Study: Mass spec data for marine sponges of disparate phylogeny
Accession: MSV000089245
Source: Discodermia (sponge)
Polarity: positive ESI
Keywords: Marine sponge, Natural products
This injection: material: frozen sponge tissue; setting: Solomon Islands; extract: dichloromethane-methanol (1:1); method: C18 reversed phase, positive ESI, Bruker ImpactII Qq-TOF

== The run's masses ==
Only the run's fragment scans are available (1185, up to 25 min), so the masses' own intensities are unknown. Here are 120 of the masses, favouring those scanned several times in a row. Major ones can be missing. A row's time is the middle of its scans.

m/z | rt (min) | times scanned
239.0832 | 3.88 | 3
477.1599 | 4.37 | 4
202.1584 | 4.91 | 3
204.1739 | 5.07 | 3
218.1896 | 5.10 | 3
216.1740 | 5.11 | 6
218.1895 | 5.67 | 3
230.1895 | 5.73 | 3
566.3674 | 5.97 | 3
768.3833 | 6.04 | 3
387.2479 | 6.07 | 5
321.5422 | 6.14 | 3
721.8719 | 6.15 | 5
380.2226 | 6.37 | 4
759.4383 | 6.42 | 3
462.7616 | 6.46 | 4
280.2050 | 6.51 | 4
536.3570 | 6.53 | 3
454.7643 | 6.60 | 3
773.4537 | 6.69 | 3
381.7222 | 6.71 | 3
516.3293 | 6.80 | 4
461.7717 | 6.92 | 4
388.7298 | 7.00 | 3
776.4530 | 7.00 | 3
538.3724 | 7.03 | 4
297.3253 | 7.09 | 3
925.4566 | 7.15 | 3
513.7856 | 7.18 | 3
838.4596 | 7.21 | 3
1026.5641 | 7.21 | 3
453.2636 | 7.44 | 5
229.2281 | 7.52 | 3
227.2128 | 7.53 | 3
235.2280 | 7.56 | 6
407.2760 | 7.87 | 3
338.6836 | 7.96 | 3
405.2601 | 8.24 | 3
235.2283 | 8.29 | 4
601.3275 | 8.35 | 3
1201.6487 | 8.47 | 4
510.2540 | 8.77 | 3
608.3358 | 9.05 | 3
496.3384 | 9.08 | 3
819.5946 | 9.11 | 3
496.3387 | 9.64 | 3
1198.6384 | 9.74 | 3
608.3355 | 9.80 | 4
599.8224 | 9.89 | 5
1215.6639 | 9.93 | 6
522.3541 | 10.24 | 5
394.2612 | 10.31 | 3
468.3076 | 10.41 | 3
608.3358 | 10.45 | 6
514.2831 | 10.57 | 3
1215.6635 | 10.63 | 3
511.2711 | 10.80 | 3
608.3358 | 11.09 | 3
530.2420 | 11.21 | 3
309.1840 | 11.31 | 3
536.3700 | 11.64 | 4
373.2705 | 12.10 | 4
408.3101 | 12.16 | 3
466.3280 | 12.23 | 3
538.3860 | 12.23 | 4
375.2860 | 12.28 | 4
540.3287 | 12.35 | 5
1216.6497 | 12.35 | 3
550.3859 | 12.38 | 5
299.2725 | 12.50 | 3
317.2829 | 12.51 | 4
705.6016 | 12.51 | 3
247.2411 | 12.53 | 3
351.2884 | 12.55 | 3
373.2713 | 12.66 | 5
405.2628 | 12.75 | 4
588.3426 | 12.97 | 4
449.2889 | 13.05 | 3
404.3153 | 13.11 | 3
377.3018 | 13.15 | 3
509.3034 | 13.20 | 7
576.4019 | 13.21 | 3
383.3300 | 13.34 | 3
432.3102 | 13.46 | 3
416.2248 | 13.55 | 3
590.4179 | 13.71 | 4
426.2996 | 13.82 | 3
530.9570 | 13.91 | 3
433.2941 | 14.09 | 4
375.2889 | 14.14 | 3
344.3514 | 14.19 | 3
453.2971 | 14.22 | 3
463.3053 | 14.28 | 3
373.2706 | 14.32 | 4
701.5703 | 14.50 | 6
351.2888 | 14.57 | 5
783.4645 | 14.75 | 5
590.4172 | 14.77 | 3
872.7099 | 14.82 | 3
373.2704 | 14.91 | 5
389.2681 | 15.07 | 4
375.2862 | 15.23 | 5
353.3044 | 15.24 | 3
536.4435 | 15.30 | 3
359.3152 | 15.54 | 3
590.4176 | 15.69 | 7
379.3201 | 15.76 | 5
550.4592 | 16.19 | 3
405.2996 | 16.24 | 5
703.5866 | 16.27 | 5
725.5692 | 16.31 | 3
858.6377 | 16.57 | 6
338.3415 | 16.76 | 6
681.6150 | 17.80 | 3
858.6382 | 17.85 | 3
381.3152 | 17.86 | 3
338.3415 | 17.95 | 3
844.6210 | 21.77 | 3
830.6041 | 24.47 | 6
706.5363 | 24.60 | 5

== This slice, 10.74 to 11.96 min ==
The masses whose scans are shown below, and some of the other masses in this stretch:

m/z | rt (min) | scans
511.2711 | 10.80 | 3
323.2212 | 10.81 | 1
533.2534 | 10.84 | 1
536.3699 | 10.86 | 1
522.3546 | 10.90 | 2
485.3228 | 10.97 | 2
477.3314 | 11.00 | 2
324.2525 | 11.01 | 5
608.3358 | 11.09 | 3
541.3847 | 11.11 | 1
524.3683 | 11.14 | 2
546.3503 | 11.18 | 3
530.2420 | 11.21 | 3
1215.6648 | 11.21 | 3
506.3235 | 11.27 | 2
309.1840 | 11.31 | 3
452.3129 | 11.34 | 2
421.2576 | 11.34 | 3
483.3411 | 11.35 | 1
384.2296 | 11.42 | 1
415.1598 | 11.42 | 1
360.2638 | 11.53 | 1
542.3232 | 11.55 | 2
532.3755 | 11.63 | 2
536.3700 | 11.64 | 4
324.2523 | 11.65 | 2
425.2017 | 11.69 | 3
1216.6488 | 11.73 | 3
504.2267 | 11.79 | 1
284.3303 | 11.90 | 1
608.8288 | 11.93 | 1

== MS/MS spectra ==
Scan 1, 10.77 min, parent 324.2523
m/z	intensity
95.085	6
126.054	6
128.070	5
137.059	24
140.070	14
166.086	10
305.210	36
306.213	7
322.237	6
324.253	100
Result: C19H34NO3+; most likely C19H33NO3 as [M+H]+. No structure assigned. Estimated probability 0.74.
Peaks: 324.253: C19H34NO3+ precursor; 166.086: C9H12NO2+; 140.070: C7H10NO2+; 137.059: C8H9O2+; 128.070: C6H10NO2+; 126.054: C6H8NO2+; 95.085: C7H11+

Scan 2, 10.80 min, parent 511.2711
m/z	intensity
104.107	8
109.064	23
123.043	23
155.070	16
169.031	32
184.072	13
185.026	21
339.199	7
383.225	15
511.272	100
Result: Fragments with one fitting formula: 155.070 C8H11O3+, 123.043 C7H7O2+, 109.064 C7H9O+, 104.107 C5H14NO+.

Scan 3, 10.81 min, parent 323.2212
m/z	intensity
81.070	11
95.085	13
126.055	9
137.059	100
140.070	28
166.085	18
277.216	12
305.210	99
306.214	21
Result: C19H31O4+; most likely C19H30O4 as [M+H]+. No structure assigned. Estimated probability 0.87.
Peaks: 305.210: C19H29O3+ loss of H2O; 277.216: C18H29O2+ loss of CH2O2; 137.059: C8H9O2+; 95.085: C7H11+; 81.070: C6H9+

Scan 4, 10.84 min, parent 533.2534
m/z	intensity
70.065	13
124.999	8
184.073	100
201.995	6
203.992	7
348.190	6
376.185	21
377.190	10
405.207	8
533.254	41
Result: Fragments with one fitting formula: 70.065 C4H8N+.

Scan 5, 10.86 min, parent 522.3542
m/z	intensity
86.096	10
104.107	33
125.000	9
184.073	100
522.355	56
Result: Composition C26H53NO7P+; not identified further. Estimated probability 1.00. Likely class: Glycerophospholipids.
Peaks: 522.355: C26H53NO7P+ precursor; 184.073: C5H15NO4P+; 125.000: C2H6O4P+; 104.107: C5H14NO+; 86.096: C5H12N+

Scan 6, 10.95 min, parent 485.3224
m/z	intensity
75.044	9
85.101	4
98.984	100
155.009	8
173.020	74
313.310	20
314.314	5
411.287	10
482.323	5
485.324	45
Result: A weak lead: LPG O-17:0, C23H49O8P, [M+H]+. Estimated probability 0.61.
Peaks: 485.324: C23H50O8P+ precursor; 411.287: C20H44O6P+ loss of C3H6O2; 313.310: C20H41O2+; 173.020: C3H10O6P+; 155.009: C3H8O5P+; 98.984: H4O4P+; 75.044: C3H7O2+

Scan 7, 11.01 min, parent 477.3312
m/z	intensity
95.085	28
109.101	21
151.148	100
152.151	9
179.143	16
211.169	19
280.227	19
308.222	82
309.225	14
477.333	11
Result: Formula candidates: C27H45N2O5+, score 0.76. Under C27H45N2O5+: assigned ions: 308.222 C18H30NO3+, 280.227 C17H30NO2+, 211.169 C13H23O2+, 179.143 C12H19O+, 151.148 C11H19+, 109.101 C8H13+, 95.085 C7H11+.

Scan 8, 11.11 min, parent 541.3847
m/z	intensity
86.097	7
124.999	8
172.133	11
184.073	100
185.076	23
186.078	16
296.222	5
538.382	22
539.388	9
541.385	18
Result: Fragments with one fitting formula: 172.133 C9H18NO2+, 86.097 C5H12N+.

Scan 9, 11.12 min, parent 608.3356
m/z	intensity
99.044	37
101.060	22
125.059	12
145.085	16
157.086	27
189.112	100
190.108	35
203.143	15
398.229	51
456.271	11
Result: Fragments with one fitting formula: 157.086 C8H13O3+, 145.085 C7H13O3+, 125.059 C7H9O2+, 101.060 C5H9O2+, 99.044 C5H7O2+.

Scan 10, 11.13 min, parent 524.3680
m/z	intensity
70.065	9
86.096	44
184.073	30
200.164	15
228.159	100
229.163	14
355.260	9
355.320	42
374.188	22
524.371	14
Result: [M+H]+ of LPC 18:0, C26H54NO7P (rule-based lipid annotation). Branching and the place of the chain on the backbone are not determined.
Peaks: 524.371: C26H55NO7P+ precursor; 355.320: C22H43O3+; 355.260: C17H40O5P+; 228.159: C12H22NO3+; 200.164: C11H22NO2+; 184.073: C5H15NO4P+; 86.096: C5H12N+; 70.065: C4H8N+

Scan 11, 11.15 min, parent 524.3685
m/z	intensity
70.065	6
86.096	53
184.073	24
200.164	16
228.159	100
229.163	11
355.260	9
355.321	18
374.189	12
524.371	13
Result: Composition C26H55NO7P+; not identified further. Estimated probability 0.91. Likely class: Glycerophospholipids. This scan alone may not settle the call.
Peaks: 524.371: C26H55NO7P+ precursor; 355.321: C25H41N+•; 355.260: C17H40O5P+; 228.159: C12H22NO3+; 200.164: C11H22NO2+; 184.073: C5H15NO4P+; 86.096: C5H12N+; 70.065: C4H8N+

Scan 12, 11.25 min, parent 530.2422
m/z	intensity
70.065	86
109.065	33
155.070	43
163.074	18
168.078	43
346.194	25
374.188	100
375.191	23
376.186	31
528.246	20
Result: Fragments with one fitting formula: 155.070 C8H11O3+, 109.065 C7H9O+, 70.065 C4H8N+.

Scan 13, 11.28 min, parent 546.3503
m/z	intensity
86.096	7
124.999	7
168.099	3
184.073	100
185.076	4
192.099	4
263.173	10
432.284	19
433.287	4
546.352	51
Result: Elutes with scan 10, and the two masses fit one molecule, C26H54NO7P, as [M+H]+ there and [M+Na]+ here. That would make the ion C26H54NNaO7P+.
Peaks: 546.352: C26H54NNaO7P+ precursor; 432.284: C20H44NNaO5P+; 86.096: C5H12N+

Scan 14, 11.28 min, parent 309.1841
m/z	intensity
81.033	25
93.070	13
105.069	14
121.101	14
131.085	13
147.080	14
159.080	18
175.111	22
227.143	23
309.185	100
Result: Composition C21H25O2+; not identified further. Estimated probability 1.00.
Peaks: 309.185: C21H25O2+ precursor; 227.143: C16H19O+ loss of C5H6O; 175.111: C12H15O+; 159.080: C11H11O+; 147.080: C10H11O+; 131.085: C10H11+; 121.101: C9H13+; 105.069: C8H9+; 93.070: C7H9+; 81.033: C5H5O+

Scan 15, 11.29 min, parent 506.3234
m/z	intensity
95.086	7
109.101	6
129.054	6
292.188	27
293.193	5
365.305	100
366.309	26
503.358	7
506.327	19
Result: Level 3: LPE 20:2 | C25H48NO7P | [M+H]+.
Peaks: 506.327: C25H49NO7P+ precursor; 365.305: C23H41O3+; 129.054: C6H9O3+; 109.101: C8H13+; 95.086: C7H11+

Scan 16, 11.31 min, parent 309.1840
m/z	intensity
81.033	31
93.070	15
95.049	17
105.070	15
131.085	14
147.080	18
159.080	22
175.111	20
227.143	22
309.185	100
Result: Composition C21H25O2+; not identified further. Estimated probability 1.00.
Structure candidates for C21H24O2 [M+H]+, most likely first: CC(C=CCc1ccoc1)=CC=CC(C)=CCCc1ccoc1 (in silico): 7%; CC(=CCCc1ccoc1)CC#CC1(C)CCCc2ccoc21: 5%; not listed: 88%
Peaks: 309.185: C21H25O2+ precursor; 227.143: C16H19O+ loss of C5H6O; 175.111: C12H15O+; 159.080: C11H11O+; 147.080: C10H11O+; 131.085: C10H11+; 105.070: C8H9+; 95.049: C6H7O+; 93.070: C7H9+; 81.033: C5H5O+

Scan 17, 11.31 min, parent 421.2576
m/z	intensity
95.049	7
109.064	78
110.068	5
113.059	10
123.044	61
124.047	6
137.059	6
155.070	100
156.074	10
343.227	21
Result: Composition C24H37O6+; not identified further. Estimated probability 0.99.
Peaks: 343.227: C22H31O3+ loss of C2H6O3; 155.070: C8H11O3+; 137.059: C8H9O2+; 123.044: C7H7O2+; 113.059: C6H9O2+; 109.064: C7H9O+; 95.049: C6H7O+

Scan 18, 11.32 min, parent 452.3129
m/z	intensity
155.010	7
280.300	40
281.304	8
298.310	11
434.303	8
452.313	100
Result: A weak lead: LPE O-17:1, C22H46NO6P, [M+H]+. Estimated probability 0.64.
Peaks: 452.313: C22H47NO6P+ precursor; 434.303: C22H45NO5P+ loss of H2O; 298.310: C19H40NO+; 280.300: C19H38N+; 155.010: C3H8O5P+

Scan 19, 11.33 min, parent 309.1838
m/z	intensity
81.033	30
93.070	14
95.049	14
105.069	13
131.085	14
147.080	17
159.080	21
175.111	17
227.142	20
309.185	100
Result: Composition C21H25O2+; not identified further. Estimated probability 1.00.
Structure candidates for C21H24O2 [M+H]+, most likely first: CC(C=CCc1ccoc1)=CC=CC(C)=CCCc1ccoc1 (in silico): 7%; CC(=CCCc1ccoc1)CC#CC1(C)CCCc2ccoc21: 5%; not listed: 88%
Peaks: 309.185: C21H25O2+ precursor; 227.142: C16H19O+ loss of C5H6O; 175.111: C12H15O+; 159.080: C11H11O+; 147.080: C10H11O+; 131.085: C10H11+; 105.069: C8H9+; 95.049: C6H7O+; 93.070: C7H9+; 81.033: C5H5O+

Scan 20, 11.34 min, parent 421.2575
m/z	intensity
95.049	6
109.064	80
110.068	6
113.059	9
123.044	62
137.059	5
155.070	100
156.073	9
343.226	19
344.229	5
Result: Composition C24H37O6+; not identified further. Estimated probability 0.99.
Peaks: 343.226: C22H31O3+ loss of C2H6O3; 155.070: C8H11O3+; 137.059: C8H9O2+; 123.044: C7H7O2+; 113.059: C6H9O2+; 109.064: C7H9O+; 95.049: C6H7O+

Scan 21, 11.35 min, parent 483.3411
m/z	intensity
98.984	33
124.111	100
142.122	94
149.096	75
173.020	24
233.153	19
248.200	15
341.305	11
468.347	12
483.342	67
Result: Fragments with one fitting formula: 149.096 C10H13O+, 142.122 C8H16NO+, 124.111 C8H14N+.

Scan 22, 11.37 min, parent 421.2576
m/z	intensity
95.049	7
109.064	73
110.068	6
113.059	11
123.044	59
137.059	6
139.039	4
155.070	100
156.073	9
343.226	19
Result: Composition C24H37O6+; not identified further. Estimated probability 0.99.
Peaks: 343.226: C22H31O3+ loss of C2H6O3; 155.070: C8H11O3+; 139.039: C7H7O3+; 137.059: C8H9O2+; 123.044: C7H7O2+; 113.059: C6H9O2+; 109.064: C7H9O+; 95.049: C6H7O+

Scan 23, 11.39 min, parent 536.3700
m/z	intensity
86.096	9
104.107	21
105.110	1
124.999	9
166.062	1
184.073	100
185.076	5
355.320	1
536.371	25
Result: [M+H]+ of LPC 19:1, C27H54NO7P (rule-based lipid annotation). Double-bond position and branching are not determined.
Peaks: 536.371: C27H55NO7P+ precursor; 184.073: C5H15NO4P+; 124.999: C2H6O4P+; 104.107: C5H14NO+; 86.096: C5H12N+

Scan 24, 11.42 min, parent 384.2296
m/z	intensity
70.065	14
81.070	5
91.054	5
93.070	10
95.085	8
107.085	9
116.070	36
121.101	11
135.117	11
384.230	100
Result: Formula candidates: C20H35NO4P+, score 0.12. Fragments with one fitting formula: 135.117 C10H15+, 121.101 C9H13+, 116.070 C5H10NO2+, 107.085 C8H11+, 95.085 C7H11+, 93.070 C7H9+, 91.054 C7H7+, 81.070 C6H9+, 70.065 C4H8N+.

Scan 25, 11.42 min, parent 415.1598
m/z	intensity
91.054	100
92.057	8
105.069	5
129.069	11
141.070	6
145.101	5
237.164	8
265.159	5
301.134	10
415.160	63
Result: Mass differences fit C12H20O10 to 91.054. Fragments with one fitting formula: 129.069 C10H9+, 105.069 C8H9+, 91.054 C7H7+.

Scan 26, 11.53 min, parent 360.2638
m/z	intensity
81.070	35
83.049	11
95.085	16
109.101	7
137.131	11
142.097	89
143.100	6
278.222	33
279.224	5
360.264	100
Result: C21H34N3O2+; most likely C21H33N3O2 as [M+H]+. No structure assigned. Estimated probability 0.94. Likely class: Prenol lipids.
Structure candidates for C21H33N3O2 [M+H]+, most likely first: dotofide, C=C1CCCC(C)(C)C1CCC(C)=CC(=O)NC(=N)NC(=O)C=C(C)C: 7%; CC(C)=CCCC(C)=CCCC(C)=CC(=O)NC(=N)NC(=O)C=C(C)C: 6%; not listed: 87%
Peaks: 360.264: C21H34N3O2+ precursor; 278.222: C16H28N3O+ loss of C5H6O; 142.097: C6H12N3O+; 137.131: C10H17+; 109.101: C8H13+; 95.085: C7H11+; 83.049: C5H7O+; 81.070: C6H9+

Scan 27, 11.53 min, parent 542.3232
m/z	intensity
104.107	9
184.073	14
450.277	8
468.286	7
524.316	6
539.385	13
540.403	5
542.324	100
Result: lysophosphatidylcholine; LPC 20:5; C28H48NO7P; [M+H]+.
Peaks: 542.324: C28H49NO7P+ precursor; 468.286: C25H43NO5P+ loss of C3H6O2; 184.073: C5H15NO4P+; 104.107: C5H14NO+

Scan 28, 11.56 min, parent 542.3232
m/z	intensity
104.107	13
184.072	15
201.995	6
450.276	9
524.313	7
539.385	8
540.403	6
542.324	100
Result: Level 3: LPC 20:5 | C28H48NO7P | [M+H]+.
Peaks: 542.324: C28H49NO7P+ precursor; 524.313: C28H47NO6P+ loss of H2O; 450.276: C25H41NO4P+ loss of C3H8O3; 184.072: C5H15NO4P+; 104.107: C5H14NO+

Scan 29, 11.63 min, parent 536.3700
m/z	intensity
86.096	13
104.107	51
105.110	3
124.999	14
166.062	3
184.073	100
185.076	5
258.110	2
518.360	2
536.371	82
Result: lysophosphatidylcholine; LPC 19:1; C27H54NO7P; [M+H]+.
Peaks: 536.371: C27H55NO7P+ precursor; 184.073: C5H15NO4P+; 124.999: C2H6O4P+; 104.107: C5H14NO+; 86.096: C5H12N+

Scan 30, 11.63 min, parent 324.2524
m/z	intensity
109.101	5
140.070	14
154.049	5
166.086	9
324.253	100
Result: Composition C19H34NO3+; not identified further. Estimated probability 0.99.
Peaks: 324.253: C19H34NO3+ precursor; 166.086: C9H12NO2+; 154.049: C7H8NO3+; 140.070: C7H10NO2+; 109.101: C8H13+

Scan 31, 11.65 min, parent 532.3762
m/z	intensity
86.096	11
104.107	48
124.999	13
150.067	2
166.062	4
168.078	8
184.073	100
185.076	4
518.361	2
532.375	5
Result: A weak lead: LPC O-20:3, C28H54NO6P, [M+H]+. Estimated probability 0.61.
Peaks: 532.375: C28H55NO6P+ precursor; 184.073: C5H15NO4P+; 168.078: C5H15NO3P+; 124.999: C2H6O4P+; 104.107: C5H14NO+; 86.096: C5H12N+

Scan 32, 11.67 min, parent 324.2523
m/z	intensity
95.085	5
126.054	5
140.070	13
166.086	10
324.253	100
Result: C19H34NO3+; most likely C19H33NO3 as [M+H]+. No structure assigned. Estimated probability 0.87.
Structure candidates for C19H33NO3 [M+H]+, most likely first: melophlin B, CCCCCCCCC(C)CCC(O)=C1C(=O)C(C)N(C)C1=O: 5%; CC(C)CCCCCCCCCCC(O)=C1C(=O)CN(C)C1=O: 5%; Melophlin C, CCCCCCCC(C)CCCC(O)=C1C(=O)C(C)N(C)C1=O: 4%; not listed: 86%
Peaks: 324.253: C19H34NO3+ precursor; 166.086: C9H12NO2+; 140.070: C7H10NO2+; 126.054: C6H8NO2+; 95.085: C7H11+

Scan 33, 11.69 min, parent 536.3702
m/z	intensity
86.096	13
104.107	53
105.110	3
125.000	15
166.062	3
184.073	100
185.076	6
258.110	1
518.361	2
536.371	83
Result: lysophosphatidylcholine; LPC 19:1; C27H54NO7P; [M+H]+. Double-bond position and branching are not determined.
Peaks: 536.371: C27H55NO7P+ precursor; 184.073: C5H15NO4P+; 125.000: C2H6O4P+; 104.107: C5H14NO+; 86.096: C5H12N+

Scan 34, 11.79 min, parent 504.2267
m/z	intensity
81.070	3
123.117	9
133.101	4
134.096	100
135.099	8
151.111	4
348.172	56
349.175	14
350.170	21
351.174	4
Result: Fragments with one fitting formula: 134.096 C9H12N+, 123.117 C9H15+.

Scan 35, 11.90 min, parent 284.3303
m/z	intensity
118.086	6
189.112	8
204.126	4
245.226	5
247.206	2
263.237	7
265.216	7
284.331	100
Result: Tentative composition C19H42N+.

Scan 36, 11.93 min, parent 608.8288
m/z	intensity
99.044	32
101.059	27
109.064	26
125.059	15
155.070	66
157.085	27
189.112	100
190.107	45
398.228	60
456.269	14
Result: Fragments with one fitting formula: 157.085 C8H13O3+, 155.070 C8H11O3+, 125.059 C7H9O2+, 109.064 C7H9O+, 101.059 C5H9O2+, 99.044 C5H7O2+.

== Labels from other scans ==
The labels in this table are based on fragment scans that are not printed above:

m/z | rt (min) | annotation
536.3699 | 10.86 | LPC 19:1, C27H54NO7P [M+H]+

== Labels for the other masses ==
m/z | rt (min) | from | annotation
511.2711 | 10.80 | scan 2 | unknown
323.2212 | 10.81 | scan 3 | probably C19H30O4 [M+H]+
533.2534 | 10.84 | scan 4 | unknown
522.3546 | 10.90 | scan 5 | C26H53NO7P+
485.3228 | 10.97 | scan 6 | tentatively LPG O-17:0, C23H49O8P [M+H]+
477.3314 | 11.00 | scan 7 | unknown
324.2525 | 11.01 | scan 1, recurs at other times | probably C19H33NO3 [M+H]+ (perhaps background, or a peak's tail)
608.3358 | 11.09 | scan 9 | unknown
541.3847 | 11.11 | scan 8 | unknown
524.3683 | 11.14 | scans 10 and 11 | LPC 18:0, C26H54NO7P [M+H]+
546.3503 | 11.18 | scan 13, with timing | probably [M+Na]+ of the molecule that gives 524.3683 (LPC 18:0)
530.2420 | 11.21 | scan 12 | unknown
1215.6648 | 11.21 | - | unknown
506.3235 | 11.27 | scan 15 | LPE 20:2, C25H48NO7P [M+H]+
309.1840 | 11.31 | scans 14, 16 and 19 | C21H25O2+
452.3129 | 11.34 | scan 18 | tentatively LPE O-17:1, C22H46NO6P [M+H]+
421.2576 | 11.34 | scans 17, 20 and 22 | C24H37O6+
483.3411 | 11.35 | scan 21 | unknown
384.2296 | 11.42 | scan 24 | unknown
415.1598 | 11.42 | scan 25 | unknown
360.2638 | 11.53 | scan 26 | probably C21H33N3O2 [M+H]+
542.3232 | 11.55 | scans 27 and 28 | LPC 20:5, C28H48NO7P [M+H]+
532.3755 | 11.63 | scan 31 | tentatively LPC O-20:3, C28H54NO6P [M+H]+
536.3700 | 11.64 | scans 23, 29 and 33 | LPC 19:1, C27H54NO7P [M+H]+
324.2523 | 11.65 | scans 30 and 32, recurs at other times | probably C19H33NO3 [M+H]+ (perhaps background, or a peak's tail)
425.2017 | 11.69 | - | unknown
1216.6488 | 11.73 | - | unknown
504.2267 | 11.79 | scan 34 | unknown
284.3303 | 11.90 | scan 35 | tentatively C19H42N+
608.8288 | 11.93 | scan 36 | unknown

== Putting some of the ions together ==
- At 11.14 min, 2 masses probably come from one molecule, LPC 18:0 (C26H54NO7P): 524.3683 [M+H]+ and 546.3503 [M+Na]+.